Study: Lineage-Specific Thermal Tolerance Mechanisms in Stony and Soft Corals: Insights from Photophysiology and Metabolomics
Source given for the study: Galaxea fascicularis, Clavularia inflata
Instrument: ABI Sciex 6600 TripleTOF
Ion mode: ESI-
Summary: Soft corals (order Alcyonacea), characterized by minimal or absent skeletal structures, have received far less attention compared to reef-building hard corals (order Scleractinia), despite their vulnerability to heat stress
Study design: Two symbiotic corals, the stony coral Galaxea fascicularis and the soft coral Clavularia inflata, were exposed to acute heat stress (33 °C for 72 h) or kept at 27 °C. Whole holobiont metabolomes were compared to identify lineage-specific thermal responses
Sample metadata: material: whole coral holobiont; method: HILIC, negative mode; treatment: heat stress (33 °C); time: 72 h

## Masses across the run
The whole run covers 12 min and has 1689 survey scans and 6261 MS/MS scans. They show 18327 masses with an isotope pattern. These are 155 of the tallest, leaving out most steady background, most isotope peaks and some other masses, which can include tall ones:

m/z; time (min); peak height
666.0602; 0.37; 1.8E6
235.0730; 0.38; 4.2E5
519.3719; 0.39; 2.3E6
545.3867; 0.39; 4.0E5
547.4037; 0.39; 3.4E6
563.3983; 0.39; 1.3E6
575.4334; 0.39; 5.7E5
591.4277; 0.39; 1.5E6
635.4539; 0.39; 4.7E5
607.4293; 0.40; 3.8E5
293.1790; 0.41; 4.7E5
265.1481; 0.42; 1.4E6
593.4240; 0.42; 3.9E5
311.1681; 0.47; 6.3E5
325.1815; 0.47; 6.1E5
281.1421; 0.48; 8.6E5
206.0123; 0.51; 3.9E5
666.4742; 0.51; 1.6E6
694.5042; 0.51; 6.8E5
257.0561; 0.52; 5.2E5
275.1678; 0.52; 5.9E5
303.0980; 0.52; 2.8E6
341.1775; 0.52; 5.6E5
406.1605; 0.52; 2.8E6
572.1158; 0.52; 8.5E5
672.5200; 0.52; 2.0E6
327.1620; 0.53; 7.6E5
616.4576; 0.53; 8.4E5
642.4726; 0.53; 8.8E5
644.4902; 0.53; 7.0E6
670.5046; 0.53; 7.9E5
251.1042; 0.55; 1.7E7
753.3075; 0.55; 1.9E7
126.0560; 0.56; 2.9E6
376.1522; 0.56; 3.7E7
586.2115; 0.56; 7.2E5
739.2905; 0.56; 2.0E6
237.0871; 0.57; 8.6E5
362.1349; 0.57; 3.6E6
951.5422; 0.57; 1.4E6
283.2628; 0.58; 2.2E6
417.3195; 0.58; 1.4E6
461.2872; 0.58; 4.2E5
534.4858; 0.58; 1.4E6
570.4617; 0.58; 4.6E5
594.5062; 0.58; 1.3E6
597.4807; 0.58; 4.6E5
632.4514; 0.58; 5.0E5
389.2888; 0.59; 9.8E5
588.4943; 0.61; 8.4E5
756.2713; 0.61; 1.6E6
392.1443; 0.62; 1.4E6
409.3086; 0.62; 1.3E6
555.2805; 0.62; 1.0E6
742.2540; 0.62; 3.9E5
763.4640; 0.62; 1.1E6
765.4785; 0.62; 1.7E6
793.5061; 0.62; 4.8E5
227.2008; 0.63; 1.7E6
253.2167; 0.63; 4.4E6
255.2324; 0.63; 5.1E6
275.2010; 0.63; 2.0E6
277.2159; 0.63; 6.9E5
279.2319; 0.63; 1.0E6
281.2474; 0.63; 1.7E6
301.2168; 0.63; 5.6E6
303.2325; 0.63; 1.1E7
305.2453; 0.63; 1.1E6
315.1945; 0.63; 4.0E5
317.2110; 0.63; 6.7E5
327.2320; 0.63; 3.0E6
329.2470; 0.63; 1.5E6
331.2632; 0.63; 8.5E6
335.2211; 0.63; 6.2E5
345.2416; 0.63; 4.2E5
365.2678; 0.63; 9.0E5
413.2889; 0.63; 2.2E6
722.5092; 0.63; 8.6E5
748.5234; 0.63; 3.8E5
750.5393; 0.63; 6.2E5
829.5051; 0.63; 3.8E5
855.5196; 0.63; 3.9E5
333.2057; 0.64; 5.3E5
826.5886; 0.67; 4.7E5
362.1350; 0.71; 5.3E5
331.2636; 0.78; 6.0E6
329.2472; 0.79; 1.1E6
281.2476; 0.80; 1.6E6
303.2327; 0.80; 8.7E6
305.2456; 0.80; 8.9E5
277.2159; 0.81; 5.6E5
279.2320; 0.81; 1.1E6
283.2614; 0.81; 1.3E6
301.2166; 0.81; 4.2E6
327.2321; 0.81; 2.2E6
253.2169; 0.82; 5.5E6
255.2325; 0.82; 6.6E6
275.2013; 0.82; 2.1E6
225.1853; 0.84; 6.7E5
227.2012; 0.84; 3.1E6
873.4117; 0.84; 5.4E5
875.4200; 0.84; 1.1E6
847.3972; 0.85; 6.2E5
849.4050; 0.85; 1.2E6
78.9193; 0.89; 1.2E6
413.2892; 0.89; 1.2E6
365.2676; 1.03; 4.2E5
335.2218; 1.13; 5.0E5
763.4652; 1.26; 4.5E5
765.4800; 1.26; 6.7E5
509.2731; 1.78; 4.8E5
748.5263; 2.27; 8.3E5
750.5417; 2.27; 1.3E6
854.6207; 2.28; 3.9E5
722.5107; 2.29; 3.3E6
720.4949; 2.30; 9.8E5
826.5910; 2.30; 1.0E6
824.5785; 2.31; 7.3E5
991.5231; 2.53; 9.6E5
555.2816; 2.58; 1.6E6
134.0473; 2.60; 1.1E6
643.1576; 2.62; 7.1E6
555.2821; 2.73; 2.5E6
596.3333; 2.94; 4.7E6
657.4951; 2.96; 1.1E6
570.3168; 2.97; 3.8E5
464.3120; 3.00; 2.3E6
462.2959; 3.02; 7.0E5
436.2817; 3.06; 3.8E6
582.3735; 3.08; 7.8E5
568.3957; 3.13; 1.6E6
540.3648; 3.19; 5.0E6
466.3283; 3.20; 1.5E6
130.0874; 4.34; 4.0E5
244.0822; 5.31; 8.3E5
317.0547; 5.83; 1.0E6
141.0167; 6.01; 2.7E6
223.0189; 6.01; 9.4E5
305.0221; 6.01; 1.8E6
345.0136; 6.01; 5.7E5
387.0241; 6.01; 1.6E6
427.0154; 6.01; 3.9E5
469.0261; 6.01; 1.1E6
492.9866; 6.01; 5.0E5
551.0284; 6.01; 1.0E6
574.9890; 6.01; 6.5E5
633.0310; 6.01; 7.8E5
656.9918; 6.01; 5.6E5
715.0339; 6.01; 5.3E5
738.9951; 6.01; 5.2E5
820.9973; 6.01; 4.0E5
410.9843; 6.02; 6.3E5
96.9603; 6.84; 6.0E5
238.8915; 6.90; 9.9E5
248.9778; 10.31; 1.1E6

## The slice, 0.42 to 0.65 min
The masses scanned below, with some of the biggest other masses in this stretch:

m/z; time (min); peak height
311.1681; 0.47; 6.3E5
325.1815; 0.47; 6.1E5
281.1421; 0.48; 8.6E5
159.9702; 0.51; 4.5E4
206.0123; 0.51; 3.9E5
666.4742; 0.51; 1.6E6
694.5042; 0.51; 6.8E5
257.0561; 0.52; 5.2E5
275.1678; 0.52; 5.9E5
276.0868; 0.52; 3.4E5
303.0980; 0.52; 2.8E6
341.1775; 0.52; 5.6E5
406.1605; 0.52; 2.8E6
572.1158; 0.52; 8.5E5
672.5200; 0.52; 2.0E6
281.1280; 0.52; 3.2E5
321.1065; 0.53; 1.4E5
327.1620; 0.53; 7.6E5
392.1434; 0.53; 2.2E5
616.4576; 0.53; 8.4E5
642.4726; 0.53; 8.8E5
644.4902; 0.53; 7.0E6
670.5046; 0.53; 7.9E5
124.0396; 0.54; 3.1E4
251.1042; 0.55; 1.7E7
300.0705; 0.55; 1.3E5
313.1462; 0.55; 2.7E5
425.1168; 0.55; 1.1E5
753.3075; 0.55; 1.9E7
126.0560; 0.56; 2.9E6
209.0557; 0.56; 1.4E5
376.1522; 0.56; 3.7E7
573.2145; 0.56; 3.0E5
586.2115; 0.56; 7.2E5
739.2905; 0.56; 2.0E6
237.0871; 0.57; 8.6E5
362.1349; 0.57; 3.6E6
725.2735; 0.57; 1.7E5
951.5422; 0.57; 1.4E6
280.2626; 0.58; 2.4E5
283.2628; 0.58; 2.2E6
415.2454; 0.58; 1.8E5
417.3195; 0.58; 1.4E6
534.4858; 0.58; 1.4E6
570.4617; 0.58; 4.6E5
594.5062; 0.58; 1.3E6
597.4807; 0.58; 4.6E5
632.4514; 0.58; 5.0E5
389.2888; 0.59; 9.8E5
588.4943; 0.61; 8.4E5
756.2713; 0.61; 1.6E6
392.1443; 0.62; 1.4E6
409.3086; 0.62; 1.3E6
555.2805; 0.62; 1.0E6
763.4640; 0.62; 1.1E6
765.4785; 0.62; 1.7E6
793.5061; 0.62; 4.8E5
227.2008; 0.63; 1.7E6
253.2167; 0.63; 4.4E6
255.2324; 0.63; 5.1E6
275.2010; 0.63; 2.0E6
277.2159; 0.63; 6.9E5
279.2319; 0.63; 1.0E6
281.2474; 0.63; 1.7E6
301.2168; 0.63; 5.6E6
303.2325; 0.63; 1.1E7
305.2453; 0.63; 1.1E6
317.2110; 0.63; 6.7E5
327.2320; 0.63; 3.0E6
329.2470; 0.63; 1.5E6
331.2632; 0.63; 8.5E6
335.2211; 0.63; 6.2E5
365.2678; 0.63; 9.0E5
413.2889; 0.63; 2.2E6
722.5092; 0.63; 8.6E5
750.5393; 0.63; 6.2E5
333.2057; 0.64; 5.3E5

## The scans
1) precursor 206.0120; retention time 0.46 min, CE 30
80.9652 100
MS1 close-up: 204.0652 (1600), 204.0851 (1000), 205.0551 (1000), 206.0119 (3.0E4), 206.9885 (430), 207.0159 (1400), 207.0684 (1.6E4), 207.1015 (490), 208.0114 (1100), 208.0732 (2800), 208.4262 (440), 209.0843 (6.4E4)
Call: C6H8NO5S-; most likely C6H9NO5S as [M-H]-. No structure assigned. A better scan would help confirm this.
Peaks:
80.9652 HO3S-

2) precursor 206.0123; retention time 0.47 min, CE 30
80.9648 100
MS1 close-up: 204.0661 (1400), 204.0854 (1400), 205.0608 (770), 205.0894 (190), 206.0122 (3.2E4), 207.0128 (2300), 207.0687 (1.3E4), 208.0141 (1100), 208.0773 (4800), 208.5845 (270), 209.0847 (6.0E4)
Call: C6H8NO5S-; most likely C6H9NO5S as [M-H]-. No structure assigned. A better scan would help confirm this.
Peaks:
80.9648 HO3S-

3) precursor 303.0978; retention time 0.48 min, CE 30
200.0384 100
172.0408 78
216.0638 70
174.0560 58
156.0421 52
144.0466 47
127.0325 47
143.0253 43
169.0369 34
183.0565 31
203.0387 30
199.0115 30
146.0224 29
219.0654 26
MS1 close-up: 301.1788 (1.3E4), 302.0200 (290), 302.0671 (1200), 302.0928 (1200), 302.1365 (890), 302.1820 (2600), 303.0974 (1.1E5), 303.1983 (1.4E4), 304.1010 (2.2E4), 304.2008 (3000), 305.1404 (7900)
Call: Best ion formula, uncertain: C15H15N2O5-. A better scan would help confirm this.
Peaks:
219.0654 C12H11O4- (C3H4N2O lost)
183.0565 C11H7N2O-
174.0560 C10H8NO2-
172.0408 C10H6NO2-
169.0369 C7H7NO4-•
156.0421 C7H8O4-•

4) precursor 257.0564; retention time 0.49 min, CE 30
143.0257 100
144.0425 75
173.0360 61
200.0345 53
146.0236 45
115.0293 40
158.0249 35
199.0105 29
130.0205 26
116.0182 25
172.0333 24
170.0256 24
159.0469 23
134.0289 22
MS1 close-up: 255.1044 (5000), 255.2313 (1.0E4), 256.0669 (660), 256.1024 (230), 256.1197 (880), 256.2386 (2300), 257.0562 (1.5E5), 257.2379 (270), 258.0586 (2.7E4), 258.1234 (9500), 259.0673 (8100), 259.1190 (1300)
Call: Best ion formula, uncertain: C13H9N2O4-.
Possible structures for C13H10N2O4 [M-H]- (probability):
Thalidomide, O=C1N=C(O)CCC1N1C(=O)c2ccccc2C1=O, p=0.39
COc1ccc(C(=O)c2noc3c(C)noc23)cc1, p=0.04
not listed, p=0.57
Peaks:
200.0345 C11H6NO3- (C2H3NO lost)
173.0360 C9H5N2O2- (C4H4O2 lost)

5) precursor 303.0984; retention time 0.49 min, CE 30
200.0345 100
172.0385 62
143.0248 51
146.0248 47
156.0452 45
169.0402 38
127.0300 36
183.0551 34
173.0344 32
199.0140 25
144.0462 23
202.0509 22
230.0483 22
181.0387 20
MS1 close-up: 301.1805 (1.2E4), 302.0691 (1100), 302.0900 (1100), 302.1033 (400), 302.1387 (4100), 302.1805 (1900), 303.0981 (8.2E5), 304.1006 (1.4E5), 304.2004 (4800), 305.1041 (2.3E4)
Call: C15H15N2O5-; most likely C15H16N2O5 as [M-H]-. No structure assigned.
Peaks:
202.0509 C11H8NO3-
200.0345 C11H6NO3-
183.0551 C11H7N2O-
181.0387 C8H7NO4-•
173.0344 C9H5N2O2-
156.0452 C10H6NO-
144.0462 C9H6NO-

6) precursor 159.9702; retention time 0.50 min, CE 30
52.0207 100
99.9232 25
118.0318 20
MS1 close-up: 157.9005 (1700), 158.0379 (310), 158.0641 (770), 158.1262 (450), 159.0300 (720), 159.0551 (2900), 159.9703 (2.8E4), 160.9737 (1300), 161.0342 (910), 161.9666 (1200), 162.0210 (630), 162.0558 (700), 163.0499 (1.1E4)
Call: Best ion formula, uncertain: C4H2NO4S-. A better scan would help confirm this.

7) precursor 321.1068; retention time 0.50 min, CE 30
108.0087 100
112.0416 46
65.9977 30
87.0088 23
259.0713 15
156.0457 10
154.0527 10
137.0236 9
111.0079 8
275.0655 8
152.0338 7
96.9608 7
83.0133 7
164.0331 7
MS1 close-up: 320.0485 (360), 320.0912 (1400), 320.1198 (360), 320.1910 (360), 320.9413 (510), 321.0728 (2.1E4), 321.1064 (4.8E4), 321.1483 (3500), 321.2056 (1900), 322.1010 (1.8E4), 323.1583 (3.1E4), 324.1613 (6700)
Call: Best ion formula, uncertain: C15H17N2O6-. This ion alone may not settle the call.
Peaks:
275.0655 C13H11N2O5- (C2H6O lost)
259.0713 C13H11N2O4- (C2H6O2 lost)
156.0457 C10H6NO-
137.0236 C7H5O3-
111.0079 C5H3O3-
87.0088 C3H3O3-
83.0133 C4H3O2-
65.9977 C3NO-

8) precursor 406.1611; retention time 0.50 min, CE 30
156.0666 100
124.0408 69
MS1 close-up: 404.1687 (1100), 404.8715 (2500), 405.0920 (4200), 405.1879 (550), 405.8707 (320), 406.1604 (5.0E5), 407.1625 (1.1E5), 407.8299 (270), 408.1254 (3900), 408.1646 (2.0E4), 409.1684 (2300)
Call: Best ion formula, uncertain: C19H24N3O7-.
Peaks:
156.0666 C7H10NO3-
124.0408 C6H6NO2-

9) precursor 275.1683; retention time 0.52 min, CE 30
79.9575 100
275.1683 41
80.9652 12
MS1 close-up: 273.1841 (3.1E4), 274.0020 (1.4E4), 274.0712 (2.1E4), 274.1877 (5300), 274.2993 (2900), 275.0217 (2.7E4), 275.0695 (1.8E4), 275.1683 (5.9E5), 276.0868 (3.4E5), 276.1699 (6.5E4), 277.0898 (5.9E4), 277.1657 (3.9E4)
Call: C14H27O3S-; most likely C14H28O3S as [M-H]-. No structure assigned. Class: Organic sulfonic acids and derivatives.
Possible structures for C14H28O3S [M-H]- (probability):
tetradec-1-ene-1-sulfonic acid, CCCCCCCCCCCCC=CS(=O)(=O)O, p=0.44
not listed, p=0.56
Peaks:
275.1683 C14H27O3S- precursor
80.9652 HO3S-

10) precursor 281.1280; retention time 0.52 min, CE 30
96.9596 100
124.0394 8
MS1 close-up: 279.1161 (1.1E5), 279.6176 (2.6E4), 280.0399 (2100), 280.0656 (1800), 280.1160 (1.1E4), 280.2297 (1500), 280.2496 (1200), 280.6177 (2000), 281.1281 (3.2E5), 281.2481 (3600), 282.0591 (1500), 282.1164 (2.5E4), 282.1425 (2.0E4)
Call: Ranked ion formulas (unconfirmed): C9H21N4O4S-, score 0.43.

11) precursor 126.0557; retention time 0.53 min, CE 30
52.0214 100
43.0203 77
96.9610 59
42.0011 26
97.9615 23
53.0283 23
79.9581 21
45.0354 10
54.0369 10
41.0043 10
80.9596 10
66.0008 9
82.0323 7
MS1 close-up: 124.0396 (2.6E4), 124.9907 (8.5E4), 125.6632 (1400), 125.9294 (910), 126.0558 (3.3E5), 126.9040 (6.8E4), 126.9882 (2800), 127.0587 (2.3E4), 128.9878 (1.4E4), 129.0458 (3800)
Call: The ion is C6H8NO2-. A better scan would help confirm this. Some main peaks are unassigned, so the spectrum may be mixed.

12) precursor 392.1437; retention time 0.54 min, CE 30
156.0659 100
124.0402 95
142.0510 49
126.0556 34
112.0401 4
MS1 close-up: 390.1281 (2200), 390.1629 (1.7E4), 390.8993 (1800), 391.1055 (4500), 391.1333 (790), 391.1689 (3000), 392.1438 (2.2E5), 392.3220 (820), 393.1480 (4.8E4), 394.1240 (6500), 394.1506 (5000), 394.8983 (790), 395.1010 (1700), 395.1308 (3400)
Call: Low-mass fragments fit 142.0510 C6H8NO3-. Ranked ion formulas (unconfirmed): C18H22N3O7-, score 0.23.

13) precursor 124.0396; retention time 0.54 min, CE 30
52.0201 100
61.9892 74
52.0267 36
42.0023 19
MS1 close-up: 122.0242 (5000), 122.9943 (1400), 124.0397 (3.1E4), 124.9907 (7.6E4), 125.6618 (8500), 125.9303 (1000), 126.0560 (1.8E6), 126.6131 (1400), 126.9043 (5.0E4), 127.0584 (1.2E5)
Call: Appears at about the same time as scan 8, which has this ion among its fragments, so it may be a piece broken off in the ion source. Going by this scan only: Best ion formula, uncertain: C6H6NO2-. Some main peaks are unassigned, so the spectrum may be mixed.

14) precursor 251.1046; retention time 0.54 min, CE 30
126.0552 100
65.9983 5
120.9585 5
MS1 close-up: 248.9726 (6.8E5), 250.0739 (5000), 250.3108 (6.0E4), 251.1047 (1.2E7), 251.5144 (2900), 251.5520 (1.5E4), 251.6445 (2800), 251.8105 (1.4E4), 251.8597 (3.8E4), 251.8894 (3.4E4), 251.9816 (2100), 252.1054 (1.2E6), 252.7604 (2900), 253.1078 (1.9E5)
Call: Best ion formula, uncertain: C12H15N2O4-.
Peaks:
126.0552 C6H8NO2-
65.9983 C3NO-

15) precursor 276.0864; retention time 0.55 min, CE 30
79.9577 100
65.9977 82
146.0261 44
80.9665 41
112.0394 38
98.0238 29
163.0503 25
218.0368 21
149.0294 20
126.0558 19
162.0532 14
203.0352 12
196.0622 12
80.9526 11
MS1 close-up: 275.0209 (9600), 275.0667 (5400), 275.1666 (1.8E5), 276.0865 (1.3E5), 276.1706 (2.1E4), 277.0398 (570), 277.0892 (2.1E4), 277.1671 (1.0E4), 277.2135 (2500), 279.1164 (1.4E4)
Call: Low-mass fragments fit 112.0394 C5H6NO2-, 98.0238 C4H4NO2-.

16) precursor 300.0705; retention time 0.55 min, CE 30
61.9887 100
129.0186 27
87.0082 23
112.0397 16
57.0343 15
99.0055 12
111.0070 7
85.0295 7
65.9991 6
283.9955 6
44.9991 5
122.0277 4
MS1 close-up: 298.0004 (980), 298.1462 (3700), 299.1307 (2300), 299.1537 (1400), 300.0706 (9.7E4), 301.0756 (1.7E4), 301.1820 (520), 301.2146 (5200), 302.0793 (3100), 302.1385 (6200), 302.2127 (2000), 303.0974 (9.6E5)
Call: Best ion formula, uncertain: C12H14NO8-. This ion alone may not settle the call.
Peaks:
129.0186 C5H5O4-
112.0397 C5H6NO2-
87.0082 C3H3O3-
85.0295 C4H5O2-
65.9991 C3NO-
57.0343 C3H5O-
44.9991 CHO2-

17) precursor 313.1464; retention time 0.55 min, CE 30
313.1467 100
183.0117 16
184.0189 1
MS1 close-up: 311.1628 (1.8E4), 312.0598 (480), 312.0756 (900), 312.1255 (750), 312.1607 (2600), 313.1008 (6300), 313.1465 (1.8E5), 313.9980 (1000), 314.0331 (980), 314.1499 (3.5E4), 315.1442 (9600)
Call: C16H25O4S-; most likely C16H26O4S as [M-H]-. No structure assigned. Class: Benzene and substituted derivatives.
Peaks:
313.1467 C16H25O4S- precursor
183.0117 C8H7O3S-

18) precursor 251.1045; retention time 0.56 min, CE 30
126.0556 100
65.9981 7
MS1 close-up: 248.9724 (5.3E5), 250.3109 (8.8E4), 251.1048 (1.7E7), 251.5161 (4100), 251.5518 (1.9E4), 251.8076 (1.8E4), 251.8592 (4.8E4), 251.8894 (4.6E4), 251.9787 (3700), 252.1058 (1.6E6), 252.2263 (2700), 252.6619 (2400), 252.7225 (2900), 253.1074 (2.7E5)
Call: Best ion formula, uncertain: C12H15N2O4-.
Peaks:
126.0556 C6H8NO2-
65.9981 C3NO-

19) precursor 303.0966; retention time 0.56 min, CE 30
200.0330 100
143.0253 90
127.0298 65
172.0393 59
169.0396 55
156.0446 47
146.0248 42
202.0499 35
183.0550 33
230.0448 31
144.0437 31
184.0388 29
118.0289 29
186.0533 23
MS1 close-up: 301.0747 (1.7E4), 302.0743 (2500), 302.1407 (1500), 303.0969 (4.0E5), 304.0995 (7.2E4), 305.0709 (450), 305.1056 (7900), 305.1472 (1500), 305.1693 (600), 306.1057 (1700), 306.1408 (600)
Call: C15H15N2O5-; most likely C15H16N2O5 as [M-H]-. No structure assigned.
Peaks:
230.0448 C12H8NO4- (C3H7NO lost)
202.0499 C11H8NO3-
186.0533 C8H10O5-•
183.0550 C11H7N2O-
172.0393 C10H6NO2-
156.0446 C10H6NO-
118.0289 C7H4NO-

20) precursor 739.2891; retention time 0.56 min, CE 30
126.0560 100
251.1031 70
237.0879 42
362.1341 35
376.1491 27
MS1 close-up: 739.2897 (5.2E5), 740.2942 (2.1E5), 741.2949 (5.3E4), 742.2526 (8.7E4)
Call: Low-mass fragments fit 126.0560 C6H8NO2-. Ranked ion formulas (unconfirmed): C34H47N2O16-, score 0.11.

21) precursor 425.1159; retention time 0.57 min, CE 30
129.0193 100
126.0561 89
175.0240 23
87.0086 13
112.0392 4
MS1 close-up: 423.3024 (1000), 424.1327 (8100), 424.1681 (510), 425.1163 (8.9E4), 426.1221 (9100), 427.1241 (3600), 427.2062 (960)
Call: Low-mass fragments fit 126.0561 C6H8NO2-, 87.0086 C3H3O3-. Ranked ion formulas (unconfirmed): C13H21N4O12-, score 0.10.

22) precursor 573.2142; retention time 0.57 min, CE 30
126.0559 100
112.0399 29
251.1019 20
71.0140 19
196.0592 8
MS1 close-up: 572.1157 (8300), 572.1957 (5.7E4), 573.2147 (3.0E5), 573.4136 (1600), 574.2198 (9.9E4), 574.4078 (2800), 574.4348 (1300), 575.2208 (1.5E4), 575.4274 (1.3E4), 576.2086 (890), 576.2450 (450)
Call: Low-mass fragments fit 112.0399 C5H6NO2-, 71.0140 C3H3O2-. Ranked ion formulas (unconfirmed): C21H37N2O16-, score 0.22.

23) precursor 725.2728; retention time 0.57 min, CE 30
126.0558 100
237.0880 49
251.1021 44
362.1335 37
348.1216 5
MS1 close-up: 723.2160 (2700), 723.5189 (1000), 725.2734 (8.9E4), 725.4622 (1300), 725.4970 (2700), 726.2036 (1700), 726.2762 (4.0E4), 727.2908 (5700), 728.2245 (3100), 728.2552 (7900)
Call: Ranked ion formulas (unconfirmed): C33H45N2O16-, score 0.14.

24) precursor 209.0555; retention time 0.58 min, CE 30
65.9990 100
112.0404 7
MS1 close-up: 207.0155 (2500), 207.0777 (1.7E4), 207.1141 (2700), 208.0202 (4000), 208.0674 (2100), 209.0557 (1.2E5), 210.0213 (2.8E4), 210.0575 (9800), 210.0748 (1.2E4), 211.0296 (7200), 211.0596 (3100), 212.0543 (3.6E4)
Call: Best ion formula, uncertain: C9H9N2O4-.
Peaks:
112.0404 C5H6NO2- (C4H3NO2 lost)
65.9990 C3NO-

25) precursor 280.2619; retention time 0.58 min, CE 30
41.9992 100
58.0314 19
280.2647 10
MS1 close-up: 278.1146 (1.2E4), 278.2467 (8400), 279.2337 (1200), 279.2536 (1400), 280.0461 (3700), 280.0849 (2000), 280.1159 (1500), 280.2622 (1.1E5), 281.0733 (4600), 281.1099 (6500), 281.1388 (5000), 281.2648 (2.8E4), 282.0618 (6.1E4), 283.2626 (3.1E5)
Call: Best ion formula, uncertain: C18H34NO-.
Peaks:
280.2647 C18H34NO- precursor
41.9992 CNO-

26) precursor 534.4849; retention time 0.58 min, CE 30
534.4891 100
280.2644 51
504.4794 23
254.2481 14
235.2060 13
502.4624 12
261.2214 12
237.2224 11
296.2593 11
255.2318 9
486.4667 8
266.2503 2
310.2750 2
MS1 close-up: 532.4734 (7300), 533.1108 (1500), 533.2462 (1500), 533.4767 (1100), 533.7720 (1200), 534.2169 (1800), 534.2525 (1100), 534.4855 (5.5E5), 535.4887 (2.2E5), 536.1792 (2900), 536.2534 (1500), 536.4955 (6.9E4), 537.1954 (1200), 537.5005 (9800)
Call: The ion is C34H64NO3-. Class: Sphingolipids.
Peaks:
534.4891 C34H64NO3- precursor
504.4794 C33H62NO2- (CH2O lost)
502.4624 C33H60NO2- (CH4O lost)
486.4667 C33H60NO- (CH4O2 lost)
310.2750 C19H36NO2-
296.2593 C18H34NO2-
280.2644 C18H34NO-
261.2214 C18H29O-
255.2318 C16H31O2-
254.2481 C16H32NO-
237.2224 C16H29O-
235.2060 C16H27O-

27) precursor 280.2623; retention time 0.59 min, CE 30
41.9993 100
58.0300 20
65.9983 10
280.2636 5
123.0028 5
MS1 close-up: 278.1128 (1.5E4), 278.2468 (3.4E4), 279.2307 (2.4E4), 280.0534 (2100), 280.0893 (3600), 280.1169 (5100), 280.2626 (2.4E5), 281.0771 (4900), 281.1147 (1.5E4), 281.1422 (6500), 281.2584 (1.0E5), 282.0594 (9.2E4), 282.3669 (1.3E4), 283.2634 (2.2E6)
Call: Appears at about the same time as scan 26, which has this ion among its fragments, so it may be a piece formed before the scan. Going by this scan only: Best ion formula, uncertain: C18H34NO-.
Peaks:
280.2636 C18H34NO- precursor
58.0300 C2H4NO-
41.9993 CNO-

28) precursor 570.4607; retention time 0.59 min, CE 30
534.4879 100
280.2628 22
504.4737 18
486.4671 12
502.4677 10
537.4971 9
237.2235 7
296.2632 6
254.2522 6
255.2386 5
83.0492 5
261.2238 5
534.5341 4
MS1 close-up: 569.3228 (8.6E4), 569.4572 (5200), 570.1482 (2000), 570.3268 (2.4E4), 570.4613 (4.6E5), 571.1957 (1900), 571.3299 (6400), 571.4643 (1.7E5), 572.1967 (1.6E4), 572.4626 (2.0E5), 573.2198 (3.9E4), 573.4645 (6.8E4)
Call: Appears at about the same time as scan 26, and the two masses fit one molecule, C34H65NO3, as [M-H]- there and [M+Cl]- here. Tentatively the lipid Cer 34:2;O2 (C34H65NO3, [M+Cl]-). This ion alone may not settle the call.
Peaks:
534.4879 C34H64NO3- (HCl lost)
486.4671 C33H60NO-
280.2628 C18H34NO-
83.0492 C5H7O-

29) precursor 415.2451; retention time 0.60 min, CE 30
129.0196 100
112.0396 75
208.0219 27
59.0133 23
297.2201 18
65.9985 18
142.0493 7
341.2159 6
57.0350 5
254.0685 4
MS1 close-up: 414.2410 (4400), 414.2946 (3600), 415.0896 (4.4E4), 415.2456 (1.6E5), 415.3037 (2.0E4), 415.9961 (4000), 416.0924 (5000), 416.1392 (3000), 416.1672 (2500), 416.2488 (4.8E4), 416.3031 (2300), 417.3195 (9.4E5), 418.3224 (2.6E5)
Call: The ion is C25H35O5-. A better scan would help confirm this.
Peaks:
297.2201 C21H29O-
129.0196 C5H5O4-
59.0133 C2H3O2-
57.0350 C3H5O-

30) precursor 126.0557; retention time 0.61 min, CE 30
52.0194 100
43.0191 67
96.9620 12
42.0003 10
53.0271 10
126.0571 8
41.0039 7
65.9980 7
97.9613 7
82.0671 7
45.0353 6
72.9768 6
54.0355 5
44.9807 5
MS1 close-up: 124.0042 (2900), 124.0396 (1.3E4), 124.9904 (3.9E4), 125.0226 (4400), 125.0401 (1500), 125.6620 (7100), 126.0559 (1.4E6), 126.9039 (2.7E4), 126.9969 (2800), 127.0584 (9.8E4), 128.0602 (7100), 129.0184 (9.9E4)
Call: Elutes with scan 14, which has this ion among its fragments, so it may be a piece formed before the scan. Without that clue: The ion is C6H8NO2-.
Peaks:
126.0571 C6H8NO2- precursor
65.9980 C3NO- (C3H8O lost)
54.0355 C3H4N- (C3H4O2 lost)
52.0194 C3H2N- (C3H6O2 lost)
45.0353 C2H5O- (C4H3NO lost)
43.0191 C2H3O- (C4H5NO lost)
41.0039 C2HO- (C4H7NO lost)

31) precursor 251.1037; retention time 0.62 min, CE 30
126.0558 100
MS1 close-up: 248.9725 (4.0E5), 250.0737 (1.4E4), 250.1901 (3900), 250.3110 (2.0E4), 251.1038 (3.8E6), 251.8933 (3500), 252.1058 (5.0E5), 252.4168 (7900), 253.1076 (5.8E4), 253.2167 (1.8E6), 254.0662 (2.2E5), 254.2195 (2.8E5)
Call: Ranked ion formulas (unconfirmed): C12H15N2O4-, score 0.63. The first would be C12H16N2O4 as [M-H]-.

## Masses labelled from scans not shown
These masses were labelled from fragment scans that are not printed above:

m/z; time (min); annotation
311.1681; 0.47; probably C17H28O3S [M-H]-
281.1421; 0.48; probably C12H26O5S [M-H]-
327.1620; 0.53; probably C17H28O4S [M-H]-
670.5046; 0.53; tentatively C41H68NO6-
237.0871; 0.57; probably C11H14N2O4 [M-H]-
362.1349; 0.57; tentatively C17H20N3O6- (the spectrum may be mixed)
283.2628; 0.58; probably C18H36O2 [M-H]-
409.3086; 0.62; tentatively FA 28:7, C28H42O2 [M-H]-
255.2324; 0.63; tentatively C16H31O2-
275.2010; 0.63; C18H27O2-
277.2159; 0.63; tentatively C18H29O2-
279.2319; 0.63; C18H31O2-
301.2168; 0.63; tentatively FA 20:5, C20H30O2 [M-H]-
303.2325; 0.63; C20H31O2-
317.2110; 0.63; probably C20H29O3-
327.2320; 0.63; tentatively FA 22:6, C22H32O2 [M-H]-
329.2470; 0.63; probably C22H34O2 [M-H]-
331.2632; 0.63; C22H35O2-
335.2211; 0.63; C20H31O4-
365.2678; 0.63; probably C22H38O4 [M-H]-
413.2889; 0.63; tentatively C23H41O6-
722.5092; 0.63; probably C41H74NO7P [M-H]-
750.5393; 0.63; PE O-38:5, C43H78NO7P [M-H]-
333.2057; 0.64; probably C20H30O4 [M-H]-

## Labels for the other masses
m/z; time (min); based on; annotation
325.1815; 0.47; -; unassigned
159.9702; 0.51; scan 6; tentatively C4H2NO4S-
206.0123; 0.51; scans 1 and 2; probably C6H9NO5S [M-H]-
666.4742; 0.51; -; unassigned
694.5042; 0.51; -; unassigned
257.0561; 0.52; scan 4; tentatively C13H9N2O4-
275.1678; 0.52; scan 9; probably C14H28O3S [M-H]-
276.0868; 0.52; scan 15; unassigned
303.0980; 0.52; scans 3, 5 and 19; probably C15H16N2O5 [M-H]-
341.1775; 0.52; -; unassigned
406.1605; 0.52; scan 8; tentatively C19H24N3O7-
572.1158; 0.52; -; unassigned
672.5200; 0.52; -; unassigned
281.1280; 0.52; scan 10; unassigned
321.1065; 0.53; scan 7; tentatively C15H17N2O6-
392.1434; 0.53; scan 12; unassigned
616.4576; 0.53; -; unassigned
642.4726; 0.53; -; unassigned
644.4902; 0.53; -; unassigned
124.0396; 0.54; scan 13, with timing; C6H6NO2-, probably an in-source fragment of the molecule that gives 406.1605 (tentatively C19H24N3O7-)
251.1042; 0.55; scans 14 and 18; tentatively C12H15N2O4-
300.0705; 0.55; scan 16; tentatively C12H14NO8-
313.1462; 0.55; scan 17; probably C16H26O4S [M-H]-
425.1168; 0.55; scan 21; unassigned
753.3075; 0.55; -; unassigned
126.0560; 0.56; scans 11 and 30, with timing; C6H8NO2-, probably an in-source fragment of the molecule that gives 251.1042 (tentatively C12H15N2O4-)
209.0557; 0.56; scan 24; tentatively C9H9N2O4-
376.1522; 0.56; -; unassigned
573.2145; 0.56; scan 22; unassigned
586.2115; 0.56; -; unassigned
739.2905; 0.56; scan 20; unassigned
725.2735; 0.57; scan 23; unassigned
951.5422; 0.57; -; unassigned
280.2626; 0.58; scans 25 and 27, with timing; C18H34NO-, probably an in-source fragment of the molecule that gives 570.4617 (tentatively Cer 34:2;O2)
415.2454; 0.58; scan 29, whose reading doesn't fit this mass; unassigned
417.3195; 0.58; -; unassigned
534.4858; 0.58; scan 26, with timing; probably [M-H]- of the molecule that gives 570.4617 (tentatively Cer 34:2;O2)
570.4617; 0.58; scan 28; tentatively Cer 34:2;O2, C34H65NO3 [M+Cl]-
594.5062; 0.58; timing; probably [M+CH3COO]- of the molecule that gives 570.4617 (tentatively Cer 34:2;O2)
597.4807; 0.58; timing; probably [M+NO3]- of the molecule that gives 570.4617 (tentatively Cer 34:2;O2)
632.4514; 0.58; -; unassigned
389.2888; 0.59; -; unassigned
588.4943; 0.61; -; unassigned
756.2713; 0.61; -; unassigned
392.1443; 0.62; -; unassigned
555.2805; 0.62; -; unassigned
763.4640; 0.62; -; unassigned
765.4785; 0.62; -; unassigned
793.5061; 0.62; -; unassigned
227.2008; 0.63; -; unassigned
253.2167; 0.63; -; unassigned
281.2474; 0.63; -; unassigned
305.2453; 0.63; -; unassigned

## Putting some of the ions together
- At 0.58 min, 5 masses probably come from one molecule, tentatively Cer 34:2;O2 (C34H65NO3): 570.4617 [M+Cl]-, 534.4858 [M-H]-, 594.5062 [M+CH3COO]-, 597.4807 [M+NO3]- and 280.2626 fragment.